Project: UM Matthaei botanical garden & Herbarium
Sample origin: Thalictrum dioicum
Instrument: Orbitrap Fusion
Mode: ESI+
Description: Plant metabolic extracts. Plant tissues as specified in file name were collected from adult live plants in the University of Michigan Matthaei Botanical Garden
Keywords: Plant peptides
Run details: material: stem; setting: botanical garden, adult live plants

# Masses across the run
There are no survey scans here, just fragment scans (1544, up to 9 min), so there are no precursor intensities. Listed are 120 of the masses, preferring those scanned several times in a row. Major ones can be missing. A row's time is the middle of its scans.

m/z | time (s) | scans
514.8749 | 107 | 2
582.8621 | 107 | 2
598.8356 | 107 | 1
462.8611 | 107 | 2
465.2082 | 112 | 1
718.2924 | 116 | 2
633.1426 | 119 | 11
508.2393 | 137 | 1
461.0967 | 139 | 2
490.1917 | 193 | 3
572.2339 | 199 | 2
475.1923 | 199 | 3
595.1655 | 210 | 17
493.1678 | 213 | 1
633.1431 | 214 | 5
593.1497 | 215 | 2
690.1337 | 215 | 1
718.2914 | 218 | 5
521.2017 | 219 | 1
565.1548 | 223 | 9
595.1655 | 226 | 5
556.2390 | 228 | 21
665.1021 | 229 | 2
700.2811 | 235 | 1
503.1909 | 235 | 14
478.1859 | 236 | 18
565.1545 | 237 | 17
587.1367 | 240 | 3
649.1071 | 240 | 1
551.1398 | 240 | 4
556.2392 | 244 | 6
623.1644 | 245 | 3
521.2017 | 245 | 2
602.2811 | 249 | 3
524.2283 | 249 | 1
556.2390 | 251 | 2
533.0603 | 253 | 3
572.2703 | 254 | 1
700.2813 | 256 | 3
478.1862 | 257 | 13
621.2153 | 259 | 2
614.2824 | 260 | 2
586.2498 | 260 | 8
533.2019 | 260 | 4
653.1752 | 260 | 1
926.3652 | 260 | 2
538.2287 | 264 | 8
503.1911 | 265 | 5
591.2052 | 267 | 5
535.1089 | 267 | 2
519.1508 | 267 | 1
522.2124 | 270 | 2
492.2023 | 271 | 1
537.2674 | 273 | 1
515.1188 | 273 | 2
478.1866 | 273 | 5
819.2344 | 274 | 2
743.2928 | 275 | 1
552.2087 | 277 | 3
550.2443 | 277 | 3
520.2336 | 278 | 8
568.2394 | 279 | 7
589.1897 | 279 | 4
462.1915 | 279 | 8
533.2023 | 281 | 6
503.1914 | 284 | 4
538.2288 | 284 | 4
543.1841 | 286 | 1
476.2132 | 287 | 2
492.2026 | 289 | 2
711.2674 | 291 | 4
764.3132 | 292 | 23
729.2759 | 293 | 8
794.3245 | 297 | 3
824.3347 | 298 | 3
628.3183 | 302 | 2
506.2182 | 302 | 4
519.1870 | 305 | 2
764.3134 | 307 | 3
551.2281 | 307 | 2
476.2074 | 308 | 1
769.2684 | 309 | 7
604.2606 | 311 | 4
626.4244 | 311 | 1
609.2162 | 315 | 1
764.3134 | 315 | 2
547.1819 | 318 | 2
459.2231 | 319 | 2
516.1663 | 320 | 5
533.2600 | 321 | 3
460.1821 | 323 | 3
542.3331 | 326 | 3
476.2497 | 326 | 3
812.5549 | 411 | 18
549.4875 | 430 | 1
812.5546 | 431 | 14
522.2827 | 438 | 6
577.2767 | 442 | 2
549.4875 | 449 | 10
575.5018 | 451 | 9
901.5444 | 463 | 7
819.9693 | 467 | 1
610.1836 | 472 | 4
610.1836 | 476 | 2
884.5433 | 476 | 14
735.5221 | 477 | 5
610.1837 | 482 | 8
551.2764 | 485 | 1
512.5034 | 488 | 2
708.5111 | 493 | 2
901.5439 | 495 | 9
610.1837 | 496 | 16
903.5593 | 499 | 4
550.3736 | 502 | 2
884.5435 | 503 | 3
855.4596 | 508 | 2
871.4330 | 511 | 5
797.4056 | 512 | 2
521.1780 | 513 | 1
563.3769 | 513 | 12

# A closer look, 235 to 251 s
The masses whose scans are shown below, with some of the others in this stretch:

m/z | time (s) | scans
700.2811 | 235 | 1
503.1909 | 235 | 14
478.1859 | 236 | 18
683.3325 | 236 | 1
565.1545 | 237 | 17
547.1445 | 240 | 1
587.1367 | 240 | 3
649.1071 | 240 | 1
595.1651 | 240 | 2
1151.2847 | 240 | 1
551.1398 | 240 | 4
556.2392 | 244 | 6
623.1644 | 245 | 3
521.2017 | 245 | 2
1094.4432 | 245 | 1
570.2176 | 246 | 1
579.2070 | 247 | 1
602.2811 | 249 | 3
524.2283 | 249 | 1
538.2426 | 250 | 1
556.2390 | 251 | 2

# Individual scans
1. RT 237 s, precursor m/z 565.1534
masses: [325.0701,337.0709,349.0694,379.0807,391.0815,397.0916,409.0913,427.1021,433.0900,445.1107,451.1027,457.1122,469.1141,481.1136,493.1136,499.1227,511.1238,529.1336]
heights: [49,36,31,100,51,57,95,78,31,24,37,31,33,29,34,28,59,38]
Losses from the precursor: 2 H2O to 529.1336, 3 H2O to 511.1238. Composition C26H29O14+; not identified further. Confidence 1.00. Class: Flavonoids.

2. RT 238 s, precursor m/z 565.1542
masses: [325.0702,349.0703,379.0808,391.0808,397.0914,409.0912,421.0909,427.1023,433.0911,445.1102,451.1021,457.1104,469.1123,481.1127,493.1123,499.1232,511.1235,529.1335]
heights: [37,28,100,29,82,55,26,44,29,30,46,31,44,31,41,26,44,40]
Losses from the precursor: 2 H2O to 529.1335, 3 H2O to 511.1235. Composition C26H29O14+; not identified further. Confidence 1.00. Class: Flavonoids.

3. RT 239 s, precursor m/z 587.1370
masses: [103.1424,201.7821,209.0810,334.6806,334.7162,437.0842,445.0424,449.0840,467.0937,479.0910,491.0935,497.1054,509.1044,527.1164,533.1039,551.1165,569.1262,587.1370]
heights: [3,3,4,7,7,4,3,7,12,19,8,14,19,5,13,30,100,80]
Losses from the precursor: H2O to 569.1262, 2 H2O to 551.1165. Peaks explained: 569.1262 C26H26NaO13+, 509.1044 C24H22NaO11+. Tentatively Schaftoside, O=c1cc(-c2ccc(O)cc2)oc2c(C3OCC(O)C(O)C3O)c(O)c(C3OC(CO)C(O)C(O)C3O)c(O)c12 (C26H28O14, [M+Na]+). Confidence 0.62. Class: Flavonoids.
Structure candidates for C26H28O14 [M+Na]+, most likely first: Schaftoside, O=c1cc(-c2ccc(O)cc2)oc2c(C3OCC(O)C(O)C3O)c(O)c(C3OC(CO)C(O)C(O)C3O)c(O)c12 (0.62); Isoschaftoside, O=c1cc(-c2ccc(O)cc2)oc2c(C3OC(CO)C(O)C(O)C3O)c(O)c(C3OCC(O)C(O)C3O)c(O)c12 (0.11); COc1ccc(-c2cc(=O)c3c(O)c(C4OCC(O)C(O)C4O)c(O)c(C4OCC(O)C(O)C4O)c3o2)cc1O (0.03); none of these (0.24)

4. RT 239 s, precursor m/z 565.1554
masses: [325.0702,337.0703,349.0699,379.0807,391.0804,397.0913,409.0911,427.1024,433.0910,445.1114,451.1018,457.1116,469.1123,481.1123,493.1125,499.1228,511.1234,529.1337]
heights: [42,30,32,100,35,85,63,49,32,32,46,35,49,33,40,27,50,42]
Appears at about the same time as scan 3, and together they fit one molecule, C26H28O14, as [M+Na]+ there and [M+H]+ here. That would make the ion C26H29O14+.

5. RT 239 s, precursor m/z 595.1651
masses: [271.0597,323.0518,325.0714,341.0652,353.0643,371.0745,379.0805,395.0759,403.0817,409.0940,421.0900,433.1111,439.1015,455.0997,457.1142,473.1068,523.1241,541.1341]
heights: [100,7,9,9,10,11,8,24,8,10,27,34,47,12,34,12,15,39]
Losses from the precursor: 3 H2O to 541.1341, C12H20O10 to 271.0597. Composition C27H31O15+; not identified further. A better scan would help confirm this. Confidence 0.98.

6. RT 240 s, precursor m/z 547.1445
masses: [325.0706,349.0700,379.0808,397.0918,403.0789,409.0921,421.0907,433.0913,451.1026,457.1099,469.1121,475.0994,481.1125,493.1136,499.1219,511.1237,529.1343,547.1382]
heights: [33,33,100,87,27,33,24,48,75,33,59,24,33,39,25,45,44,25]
Losses from the precursor: H2O to 529.1343, 2 H2O to 511.1237, 3 H2O to 493.1136. [M+H-H2O]+ of C26H28O14; probably Isoschaftoside, O=c1cc(-c2ccc(O)cc2)oc2c(C3OC(CO)C(O)C(O)C3O)c(O)c(C3OCC(O)C(O)C3O)c(O)c12 or a near isomer. Confidence 0.84. Class: Flavonoids.

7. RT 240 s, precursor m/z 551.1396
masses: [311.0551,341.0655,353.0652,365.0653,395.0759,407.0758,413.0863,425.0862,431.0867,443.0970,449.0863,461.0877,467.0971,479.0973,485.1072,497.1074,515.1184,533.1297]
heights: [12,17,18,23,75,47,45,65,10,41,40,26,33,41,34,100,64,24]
Peaks explained: 497.1074 C25H21O11+, 425.0862 C22H17O9+. Likely formula C25H26O14 ([M+H]+, ion C25H27O14+). Confidence 0.99. Class: Flavonoids.
Structure candidates for C25H26O14 [M+H]+, most likely first: 6,8-Di-C-arabionopyranosylluteolin, O=c1cc(-c2ccc(O)c(O)c2)oc2c(C3OCC(O)C(O)C3O)c(O)c(C3OCC(O)C(O)C3O)c(O)c12 (0.20); none of these (0.80)

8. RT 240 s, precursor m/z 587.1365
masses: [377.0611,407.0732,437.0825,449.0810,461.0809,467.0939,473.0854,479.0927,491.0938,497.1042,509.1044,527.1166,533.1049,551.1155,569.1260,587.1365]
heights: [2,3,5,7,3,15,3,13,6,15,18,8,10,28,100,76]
Fragment formulas: 569.1260 C26H26NaO13+, 527.1166 C24H24NaO12+, 509.1044 C24H22NaO11+, 467.0939 C22H20NaO10+, 407.0732 C20H16NaO8+. Tentative: Schaftoside (C26H28O14, [M+Na]+), O=c1cc(-c2ccc(O)cc2)oc2c(C3OCC(O)C(O)C3O)c(O)c(C3OC(CO)C(O)C(O)C3O)c(O)c12, or a close isomer. The spectrum does not separate it from Isoschaftoside (O=c1cc(-c2ccc(O)cc2)oc2c(C3OC(CO)C(O)C(O)C3O)c(O)c(C3OCC(O)C(O)C3O)c(O)c12).

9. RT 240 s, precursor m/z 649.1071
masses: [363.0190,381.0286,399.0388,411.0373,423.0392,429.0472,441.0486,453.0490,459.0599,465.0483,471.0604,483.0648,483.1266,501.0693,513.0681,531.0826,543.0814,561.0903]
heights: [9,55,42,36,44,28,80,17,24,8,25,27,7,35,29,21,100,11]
Not annotated.

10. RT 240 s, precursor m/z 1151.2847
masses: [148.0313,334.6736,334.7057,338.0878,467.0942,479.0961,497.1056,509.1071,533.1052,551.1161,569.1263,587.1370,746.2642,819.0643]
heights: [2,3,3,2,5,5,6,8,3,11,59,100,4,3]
Appears at about the same time as scan 6, and together they fit one molecule, C26H28O14, as [M+H-H2O]+ there and [2M+Na]+ here. So this ion is probably C52H56NaO28+.

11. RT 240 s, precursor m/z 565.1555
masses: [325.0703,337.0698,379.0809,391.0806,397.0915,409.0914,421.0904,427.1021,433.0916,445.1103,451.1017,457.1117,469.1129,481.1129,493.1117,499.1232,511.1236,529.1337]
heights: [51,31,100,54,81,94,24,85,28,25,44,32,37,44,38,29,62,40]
Comes out with scan 6, and the two masses fit one molecule, C26H28O14, as [M+H-H2O]+ there and [M+H]+ here. So this ion is probably C26H29O14+.

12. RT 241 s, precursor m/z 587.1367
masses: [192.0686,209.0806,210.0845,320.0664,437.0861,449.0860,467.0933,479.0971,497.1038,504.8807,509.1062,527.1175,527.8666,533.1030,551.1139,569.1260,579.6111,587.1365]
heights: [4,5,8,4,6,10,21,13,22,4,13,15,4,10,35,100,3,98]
Losses from the precursor: H2O to 569.1260, C2H4O2 to 527.1175. Peaks explained: 569.1260 C26H26NaO13+, 509.1062 C24H22NaO11+. Tentatively Schaftoside, O=c1cc(-c2ccc(O)cc2)oc2c(C3OCC(O)C(O)C3O)c(O)c(C3OC(CO)C(O)C(O)C3O)c(O)c12 (C26H28O14, [M+Na]+). Confidence 0.61. Class: Flavonoids.
Structure candidates for C26H28O14 [M+Na]+, most likely first: Schaftoside, O=c1cc(-c2ccc(O)cc2)oc2c(C3OCC(O)C(O)C3O)c(O)c(C3OC(CO)C(O)C(O)C3O)c(O)c12 (0.61); Isoschaftoside, O=c1cc(-c2ccc(O)cc2)oc2c(C3OC(CO)C(O)C(O)C3O)c(O)c(C3OCC(O)C(O)C3O)c(O)c12 (0.11); COc1ccc(-c2cc(=O)c3c(O)c(C4OCC(O)C(O)C4O)c(O)c(C4OCC(O)C(O)C4O)c3o2)cc1O (0.03); none of these (0.25)

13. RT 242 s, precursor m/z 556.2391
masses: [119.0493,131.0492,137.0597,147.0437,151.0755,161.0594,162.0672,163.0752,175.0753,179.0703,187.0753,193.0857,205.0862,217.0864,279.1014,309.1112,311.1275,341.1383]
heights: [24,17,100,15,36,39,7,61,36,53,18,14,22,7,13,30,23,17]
Fragments: 163.0752 C10H11O2+, 137.0597 C8H9O2+. Tentatively COc1cc(C(OC2OC(CO)C(O)C(O)C2O)C(CO)Oc2ccc(C=CCO)cc2OC)ccc1O or a related isomer (C26H34O12, [M+NH4]+). Confidence 0.53.

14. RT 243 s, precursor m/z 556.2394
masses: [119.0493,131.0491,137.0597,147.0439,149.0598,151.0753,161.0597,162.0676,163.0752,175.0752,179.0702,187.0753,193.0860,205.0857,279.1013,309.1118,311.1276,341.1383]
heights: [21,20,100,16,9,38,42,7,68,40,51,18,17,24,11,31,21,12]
Assigned product ions: 179.0702 C10H11O3+, 175.0752 C11H11O2+, 163.0752 C10H11O2+, 161.0597 C10H9O2+, 151.0753 C9H11O2+, 137.0597 C8H9O2+. Tentatively COc1cc(C(OC2OC(CO)C(O)C(O)C2O)C(CO)Oc2ccc(C=CCO)cc2OC)ccc1O or a related isomer (C26H34O12, [M+NH4]+). Confidence 0.53.

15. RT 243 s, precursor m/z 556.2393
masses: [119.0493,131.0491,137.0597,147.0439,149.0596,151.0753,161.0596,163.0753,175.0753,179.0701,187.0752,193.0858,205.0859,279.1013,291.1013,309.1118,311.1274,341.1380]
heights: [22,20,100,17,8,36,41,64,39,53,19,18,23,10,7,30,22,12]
Tentatively COc1cc(C(OC2OC(CO)C(O)C(O)C2O)C(CO)Oc2ccc(C=CCO)cc2OC)ccc1O or a related isomer (C26H34O12, [M+NH4]+). Confidence 0.53.

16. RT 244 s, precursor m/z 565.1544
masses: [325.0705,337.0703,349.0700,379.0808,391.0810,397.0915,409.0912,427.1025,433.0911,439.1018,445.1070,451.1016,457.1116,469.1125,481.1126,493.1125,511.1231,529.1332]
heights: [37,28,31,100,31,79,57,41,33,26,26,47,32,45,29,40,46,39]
Elutes with scan 6, and together they fit one molecule, C26H28O14, as [M+H-H2O]+ there and [M+H]+ here. So this ion is probably C26H29O14+.

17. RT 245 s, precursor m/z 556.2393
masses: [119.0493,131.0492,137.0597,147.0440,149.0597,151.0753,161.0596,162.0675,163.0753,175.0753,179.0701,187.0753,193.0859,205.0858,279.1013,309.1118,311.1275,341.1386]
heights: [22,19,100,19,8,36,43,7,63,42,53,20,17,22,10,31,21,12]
Tentatively COc1cc(C(OC2OC(CO)C(O)C(O)C2O)C(CO)Oc2ccc(C=CCO)cc2OC)ccc1O or a related isomer (C26H34O12, [M+NH4]+). Confidence 0.53.

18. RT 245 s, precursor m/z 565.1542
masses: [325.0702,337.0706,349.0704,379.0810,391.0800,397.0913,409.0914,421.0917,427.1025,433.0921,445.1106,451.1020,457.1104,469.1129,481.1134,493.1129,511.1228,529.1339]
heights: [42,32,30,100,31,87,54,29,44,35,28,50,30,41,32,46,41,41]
Appears at about the same time as scan 6, and together they fit one molecule, C26H28O14, as [M+H-H2O]+ there and [M+H]+ here. That would make the ion C26H29O14+.

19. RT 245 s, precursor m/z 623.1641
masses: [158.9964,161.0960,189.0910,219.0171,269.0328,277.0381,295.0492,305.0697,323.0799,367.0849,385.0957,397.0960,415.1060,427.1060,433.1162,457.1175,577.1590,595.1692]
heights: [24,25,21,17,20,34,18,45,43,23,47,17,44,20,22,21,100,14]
Losses from the precursor: CO to 595.1692, CH2O2 to 577.1590. Ranked ion formulas (unconfirmed): C25H35O16S+ 0.14.

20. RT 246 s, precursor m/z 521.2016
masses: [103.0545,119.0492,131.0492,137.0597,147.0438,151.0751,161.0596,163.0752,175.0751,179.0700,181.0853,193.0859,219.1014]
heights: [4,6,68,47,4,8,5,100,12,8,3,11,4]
Elutes with scan 13, and the two masses fit one molecule, C26H34O12, as [M+NH4]+ there and [M+H-H2O]+ here. The ion is then C26H33O11+.

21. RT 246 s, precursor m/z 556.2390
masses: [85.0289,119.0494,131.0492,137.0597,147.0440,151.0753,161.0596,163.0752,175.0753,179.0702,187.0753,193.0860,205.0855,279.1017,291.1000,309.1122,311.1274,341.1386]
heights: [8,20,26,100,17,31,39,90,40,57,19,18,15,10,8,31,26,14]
Tentatively COc1cc(C(OC2OC(CO)C(O)C(O)C2O)C(CO)Oc2ccc(C=CCO)cc2OC)ccc1O or a related isomer (C26H34O12, [M+NH4]+). Confidence 0.53.

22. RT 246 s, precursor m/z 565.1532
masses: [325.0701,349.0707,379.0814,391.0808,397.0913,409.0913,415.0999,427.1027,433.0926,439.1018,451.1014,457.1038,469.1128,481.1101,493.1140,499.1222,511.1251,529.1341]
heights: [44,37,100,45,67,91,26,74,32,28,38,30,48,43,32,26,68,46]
Appears at about the same time as scan 6, and together they fit one molecule, C26H28O14, as [M+H-H2O]+ there and [M+H]+ here. The ion is then C26H29O14+.

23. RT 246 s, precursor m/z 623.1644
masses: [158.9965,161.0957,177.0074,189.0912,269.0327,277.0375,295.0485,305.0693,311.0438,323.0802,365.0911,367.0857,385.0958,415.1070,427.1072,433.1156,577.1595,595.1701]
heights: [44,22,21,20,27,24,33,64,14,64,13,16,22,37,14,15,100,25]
Losses from the precursor: CO to 595.1701, CH2O2 to 577.1595. Ranked ion formulas (unconfirmed): C25H35O16S+ 0.09.

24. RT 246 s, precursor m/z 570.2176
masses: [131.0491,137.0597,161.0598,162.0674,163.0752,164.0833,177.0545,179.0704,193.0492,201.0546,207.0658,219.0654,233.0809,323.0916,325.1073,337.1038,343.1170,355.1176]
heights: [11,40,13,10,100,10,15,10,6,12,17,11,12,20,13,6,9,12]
Fragments: 207.0658 C11H11O4+, 201.0546 C12H9O3+, 177.0545 C10H9O3+, 163.0752 C10H11O2+, 161.0598 C10H9O2+, 137.0597 C8H9O2+. Likely formula C26H32O13 ([M+NH4]+, ion C26H36NO13+). Confidence 0.99.

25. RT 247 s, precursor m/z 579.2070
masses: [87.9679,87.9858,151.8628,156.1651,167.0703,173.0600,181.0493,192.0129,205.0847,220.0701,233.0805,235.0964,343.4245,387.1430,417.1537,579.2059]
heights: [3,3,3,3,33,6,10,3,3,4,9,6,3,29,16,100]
Fragments: 417.1537 C22H25O8+, 387.1430 C21H23O7+, 167.0703 C9H11O3+. Composition C28H35O13+; not identified further. Confidence 1.00. Class: Lignan glycosides.
Structure candidates for C28H36O14 [M+H-H2O]+, most likely first: COc1cc(C2OCC3(OC4OC(CO)C(O)C(O)C4O)C(c4cc(OC)c(O)c(OC)c4)OCC23)cc(OC)c1O (0.15); none of these (0.85)

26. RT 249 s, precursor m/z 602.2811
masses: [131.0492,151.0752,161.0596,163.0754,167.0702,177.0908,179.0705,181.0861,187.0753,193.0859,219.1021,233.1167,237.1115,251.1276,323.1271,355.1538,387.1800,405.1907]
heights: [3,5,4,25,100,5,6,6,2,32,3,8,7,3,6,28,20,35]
Tentatively COc1cc(CC(CO)C(COC2OC(CO)C(O)C(O)C2O)Cc2cc(OC)c(O)c(OC)c2)cc(OC)c1O or a related isomer (C28H40O13, [M+NH4]+). Confidence 0.51. Class: Lignan glycosides.
Structure candidates for C28H40O13 [M+NH4]+, most likely first: COc1cc(CC(CO)C(COC2OC(CO)C(O)C(O)C2O)Cc2cc(OC)c(O)c(OC)c2)cc(OC)c1O (0.23); COCC(Cc1cc(OC)c(O)c(OC)c1)C(COC1OC(CO)C(O)C(O)C1O)Cc1cc(O)c(O)c(OC)c1 (0.04); COc1cc(CC(CO)C(CO)Cc2cc(OC)c(OC3OC(CO)C(O)C(O)C3O)c(OC)c2)cc(OC)c1O (0.03); none of these (0.70)

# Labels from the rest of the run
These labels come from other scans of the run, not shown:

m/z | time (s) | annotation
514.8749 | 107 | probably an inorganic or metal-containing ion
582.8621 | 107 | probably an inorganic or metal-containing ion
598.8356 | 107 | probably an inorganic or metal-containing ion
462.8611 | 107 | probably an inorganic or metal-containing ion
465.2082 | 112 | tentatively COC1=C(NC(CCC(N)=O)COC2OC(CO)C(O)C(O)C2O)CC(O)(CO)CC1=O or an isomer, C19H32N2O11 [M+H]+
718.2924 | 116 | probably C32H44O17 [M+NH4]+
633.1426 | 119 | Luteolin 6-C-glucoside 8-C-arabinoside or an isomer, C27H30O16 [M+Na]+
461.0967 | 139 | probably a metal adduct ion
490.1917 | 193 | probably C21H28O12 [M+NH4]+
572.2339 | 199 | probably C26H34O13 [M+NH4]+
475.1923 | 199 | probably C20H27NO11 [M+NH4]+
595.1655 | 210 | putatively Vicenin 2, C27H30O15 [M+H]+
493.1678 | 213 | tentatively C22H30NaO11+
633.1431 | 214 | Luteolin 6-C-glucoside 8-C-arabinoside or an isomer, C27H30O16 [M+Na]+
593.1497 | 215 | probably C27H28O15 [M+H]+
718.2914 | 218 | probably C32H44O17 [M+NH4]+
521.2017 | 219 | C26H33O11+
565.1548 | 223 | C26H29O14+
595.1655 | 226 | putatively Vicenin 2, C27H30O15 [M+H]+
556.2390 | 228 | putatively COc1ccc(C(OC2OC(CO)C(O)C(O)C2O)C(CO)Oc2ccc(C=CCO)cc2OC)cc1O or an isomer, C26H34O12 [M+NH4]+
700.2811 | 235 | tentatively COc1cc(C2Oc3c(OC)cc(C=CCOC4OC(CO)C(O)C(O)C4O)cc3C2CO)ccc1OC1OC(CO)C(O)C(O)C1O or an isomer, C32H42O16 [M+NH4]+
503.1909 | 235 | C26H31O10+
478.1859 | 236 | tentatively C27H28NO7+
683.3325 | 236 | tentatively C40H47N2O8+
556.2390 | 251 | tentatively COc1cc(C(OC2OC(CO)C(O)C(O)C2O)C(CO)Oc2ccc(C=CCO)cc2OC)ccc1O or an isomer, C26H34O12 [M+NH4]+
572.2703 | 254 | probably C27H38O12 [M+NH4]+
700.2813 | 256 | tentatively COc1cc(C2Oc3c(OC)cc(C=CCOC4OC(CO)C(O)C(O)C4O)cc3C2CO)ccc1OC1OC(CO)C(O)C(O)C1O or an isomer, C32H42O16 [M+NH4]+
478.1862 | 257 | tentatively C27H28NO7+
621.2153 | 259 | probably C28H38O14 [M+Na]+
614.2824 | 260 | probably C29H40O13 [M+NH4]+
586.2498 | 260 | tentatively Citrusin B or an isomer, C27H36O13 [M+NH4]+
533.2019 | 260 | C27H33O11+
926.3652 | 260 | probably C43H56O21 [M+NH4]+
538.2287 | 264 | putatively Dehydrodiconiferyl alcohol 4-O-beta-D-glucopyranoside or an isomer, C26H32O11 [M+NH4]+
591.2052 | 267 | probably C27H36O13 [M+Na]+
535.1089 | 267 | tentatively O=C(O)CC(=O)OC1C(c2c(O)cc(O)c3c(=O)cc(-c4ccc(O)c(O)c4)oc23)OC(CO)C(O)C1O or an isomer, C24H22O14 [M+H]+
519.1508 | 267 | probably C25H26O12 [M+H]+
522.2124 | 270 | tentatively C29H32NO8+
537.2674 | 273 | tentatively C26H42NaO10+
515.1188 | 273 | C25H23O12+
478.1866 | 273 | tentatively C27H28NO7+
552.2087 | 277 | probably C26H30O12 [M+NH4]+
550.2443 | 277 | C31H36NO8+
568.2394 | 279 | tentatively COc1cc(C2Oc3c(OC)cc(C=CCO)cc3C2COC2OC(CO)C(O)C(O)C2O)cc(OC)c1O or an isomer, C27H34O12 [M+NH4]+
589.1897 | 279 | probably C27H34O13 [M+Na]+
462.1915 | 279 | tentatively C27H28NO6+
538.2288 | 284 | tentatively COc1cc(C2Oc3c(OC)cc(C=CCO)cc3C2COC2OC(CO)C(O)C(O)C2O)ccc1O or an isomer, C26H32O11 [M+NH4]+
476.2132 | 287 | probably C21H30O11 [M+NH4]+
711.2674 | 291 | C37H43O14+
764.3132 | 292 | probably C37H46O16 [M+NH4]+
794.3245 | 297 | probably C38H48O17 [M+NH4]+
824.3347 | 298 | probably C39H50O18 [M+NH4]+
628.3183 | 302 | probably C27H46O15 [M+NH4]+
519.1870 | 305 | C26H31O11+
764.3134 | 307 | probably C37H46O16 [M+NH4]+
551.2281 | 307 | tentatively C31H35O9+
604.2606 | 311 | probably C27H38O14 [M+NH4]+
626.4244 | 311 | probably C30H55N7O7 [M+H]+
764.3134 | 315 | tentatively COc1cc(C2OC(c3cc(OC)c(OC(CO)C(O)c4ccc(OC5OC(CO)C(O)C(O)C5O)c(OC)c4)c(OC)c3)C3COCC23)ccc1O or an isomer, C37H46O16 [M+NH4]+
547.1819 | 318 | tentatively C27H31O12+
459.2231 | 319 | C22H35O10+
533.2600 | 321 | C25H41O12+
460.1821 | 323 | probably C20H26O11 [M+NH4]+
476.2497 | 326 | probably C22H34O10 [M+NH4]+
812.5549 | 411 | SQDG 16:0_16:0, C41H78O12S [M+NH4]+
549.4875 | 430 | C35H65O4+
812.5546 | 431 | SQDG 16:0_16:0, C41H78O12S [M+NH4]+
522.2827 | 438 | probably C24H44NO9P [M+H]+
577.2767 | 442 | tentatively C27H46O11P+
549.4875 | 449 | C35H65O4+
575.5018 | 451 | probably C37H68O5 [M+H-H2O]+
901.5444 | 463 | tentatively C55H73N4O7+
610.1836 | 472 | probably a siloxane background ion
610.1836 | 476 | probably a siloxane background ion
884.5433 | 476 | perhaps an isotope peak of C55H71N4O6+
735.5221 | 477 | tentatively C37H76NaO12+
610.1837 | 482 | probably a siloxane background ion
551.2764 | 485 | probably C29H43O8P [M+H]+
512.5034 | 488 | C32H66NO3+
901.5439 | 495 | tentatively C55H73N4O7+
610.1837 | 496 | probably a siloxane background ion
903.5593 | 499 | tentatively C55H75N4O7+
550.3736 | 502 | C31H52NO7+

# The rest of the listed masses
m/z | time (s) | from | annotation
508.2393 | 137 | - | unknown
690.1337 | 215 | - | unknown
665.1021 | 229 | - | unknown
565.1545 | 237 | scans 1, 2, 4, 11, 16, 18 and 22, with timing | probably [M+H]+ of the molecule that gives 547.1445 (likely Isoschaftoside or an isomer)
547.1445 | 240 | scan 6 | likely Isoschaftoside or an isomer, C26H28O14 [M+H-H2O]+
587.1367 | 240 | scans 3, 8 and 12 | tentatively Schaftoside, C26H28O14 [M+Na]+
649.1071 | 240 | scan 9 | unknown
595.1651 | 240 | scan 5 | probably C27H31O15+
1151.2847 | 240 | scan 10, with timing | probably [2M+Na]+ of the molecule that gives 547.1445 (likely Isoschaftoside or an isomer)
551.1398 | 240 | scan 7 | probably C25H26O14 [M+H]+
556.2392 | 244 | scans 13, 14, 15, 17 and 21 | tentatively COc1cc(C(OC2OC(CO)C(O)C(O)C2O)C(CO)Oc2ccc(C=CCO)cc2OC)ccc1O or an isomer, C26H34O12 [M+NH4]+
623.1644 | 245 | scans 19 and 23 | unknown
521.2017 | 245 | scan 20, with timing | probably [M+H-H2O]+ of the molecule that gives 556.2392 (C26H34O12)
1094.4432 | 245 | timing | probably [2M+NH4]+ of the molecule that gives 556.2392 (C26H34O12)
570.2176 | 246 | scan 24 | probably C26H32O13 [M+NH4]+
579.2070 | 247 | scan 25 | C28H35O13+
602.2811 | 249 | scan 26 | tentatively COc1cc(CC(CO)C(COC2OC(CO)C(O)C(O)C2O)Cc2cc(OC)c(O)c(OC)c2)cc(OC)c1O or an isomer, C28H40O13 [M+NH4]+
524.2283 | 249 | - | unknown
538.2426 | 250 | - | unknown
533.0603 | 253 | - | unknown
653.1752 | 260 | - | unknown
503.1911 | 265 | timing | probably [M+H-H2O]+ of the molecule that gives 538.2287 (C26H32O11)
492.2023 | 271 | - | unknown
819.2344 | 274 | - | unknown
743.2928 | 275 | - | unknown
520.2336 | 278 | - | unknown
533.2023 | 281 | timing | probably [M+H-H2O]+ of the molecule that gives 568.2394 (C27H34O12)
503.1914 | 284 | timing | probably [M+H-H2O]+ of the molecule that gives 538.2288 (C26H32O11)
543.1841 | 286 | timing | probably [M+Na]+ of the molecule that gives 538.2288 (C26H32O11)
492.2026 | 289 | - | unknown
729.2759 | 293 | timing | probably [M+H-H2O]+ of the molecule that gives 764.3132 (C37H46O16)
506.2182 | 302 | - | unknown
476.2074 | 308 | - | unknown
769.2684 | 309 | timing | probably [M+Na]+ of the molecule that gives 764.3134 (C37H46O16)
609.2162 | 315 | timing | probably [M+Na]+ of the molecule that gives 604.2606 (C27H38O14)
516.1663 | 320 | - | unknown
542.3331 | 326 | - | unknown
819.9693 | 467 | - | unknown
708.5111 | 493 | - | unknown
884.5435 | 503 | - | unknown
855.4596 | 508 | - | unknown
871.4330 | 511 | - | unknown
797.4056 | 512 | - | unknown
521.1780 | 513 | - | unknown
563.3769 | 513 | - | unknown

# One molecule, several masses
- At 240 s, 3 masses probably come from one molecule, likely Isoschaftoside or an isomer (C26H28O14): 547.1445 [M+H-H2O]+, 565.1545 [M+H]+ and 1151.2847 [2M+Na]+.
- At 244 s, 3 masses probably come from one molecule, tentatively COc1cc(C(OC2OC(CO)C(O)C(O)C2O)C(CO)Oc2ccc(C=CCO)cc2OC)ccc1O or an isomer (C26H34O12): 556.2392 [M+NH4]+, 521.2017 [M+H-H2O]+ and 1094.4432 [2M+NH4]+.
- At 264 s, 2 masses probably come from one molecule, putatively Dehydrodiconiferyl alcohol 4-O-beta-D-glucopyranoside or an isomer (C26H32O11): 538.2287 [M+NH4]+ and 503.1911 [M+H-H2O]+.
- At 279 s, 2 masses probably come from one molecule, tentatively COc1cc(C2Oc3c(OC)cc(C=CCO)cc3C2COC2OC(CO)C(O)C(O)C2O)cc(OC)c1O or an isomer (C27H34O12): 568.2394 [M+NH4]+ and 533.2023 [M+H-H2O]+.
- At 284 s, 3 masses probably come from one molecule, tentatively COc1cc(C2Oc3c(OC)cc(C=CCO)cc3C2COC2OC(CO)C(O)C(O)C2O)ccc1O or an isomer (C26H32O11): 538.2288 [M+NH4]+, 543.1841 [M+Na]+ and 503.1914 [M+H-H2O]+.
- At 292 s, 2 masses probably come from one molecule, C37H46O16: 764.3132 [M+NH4]+ and 729.2759 [M+H-H2O]+.
- At 307 s, 2 masses probably come from one molecule, C37H46O16: 764.3134 [M+NH4]+ and 769.2684 [M+Na]+.
- At 311 s, 2 masses probably come from one molecule, C27H38O14: 604.2606 [M+NH4]+ and 609.2162 [M+Na]+.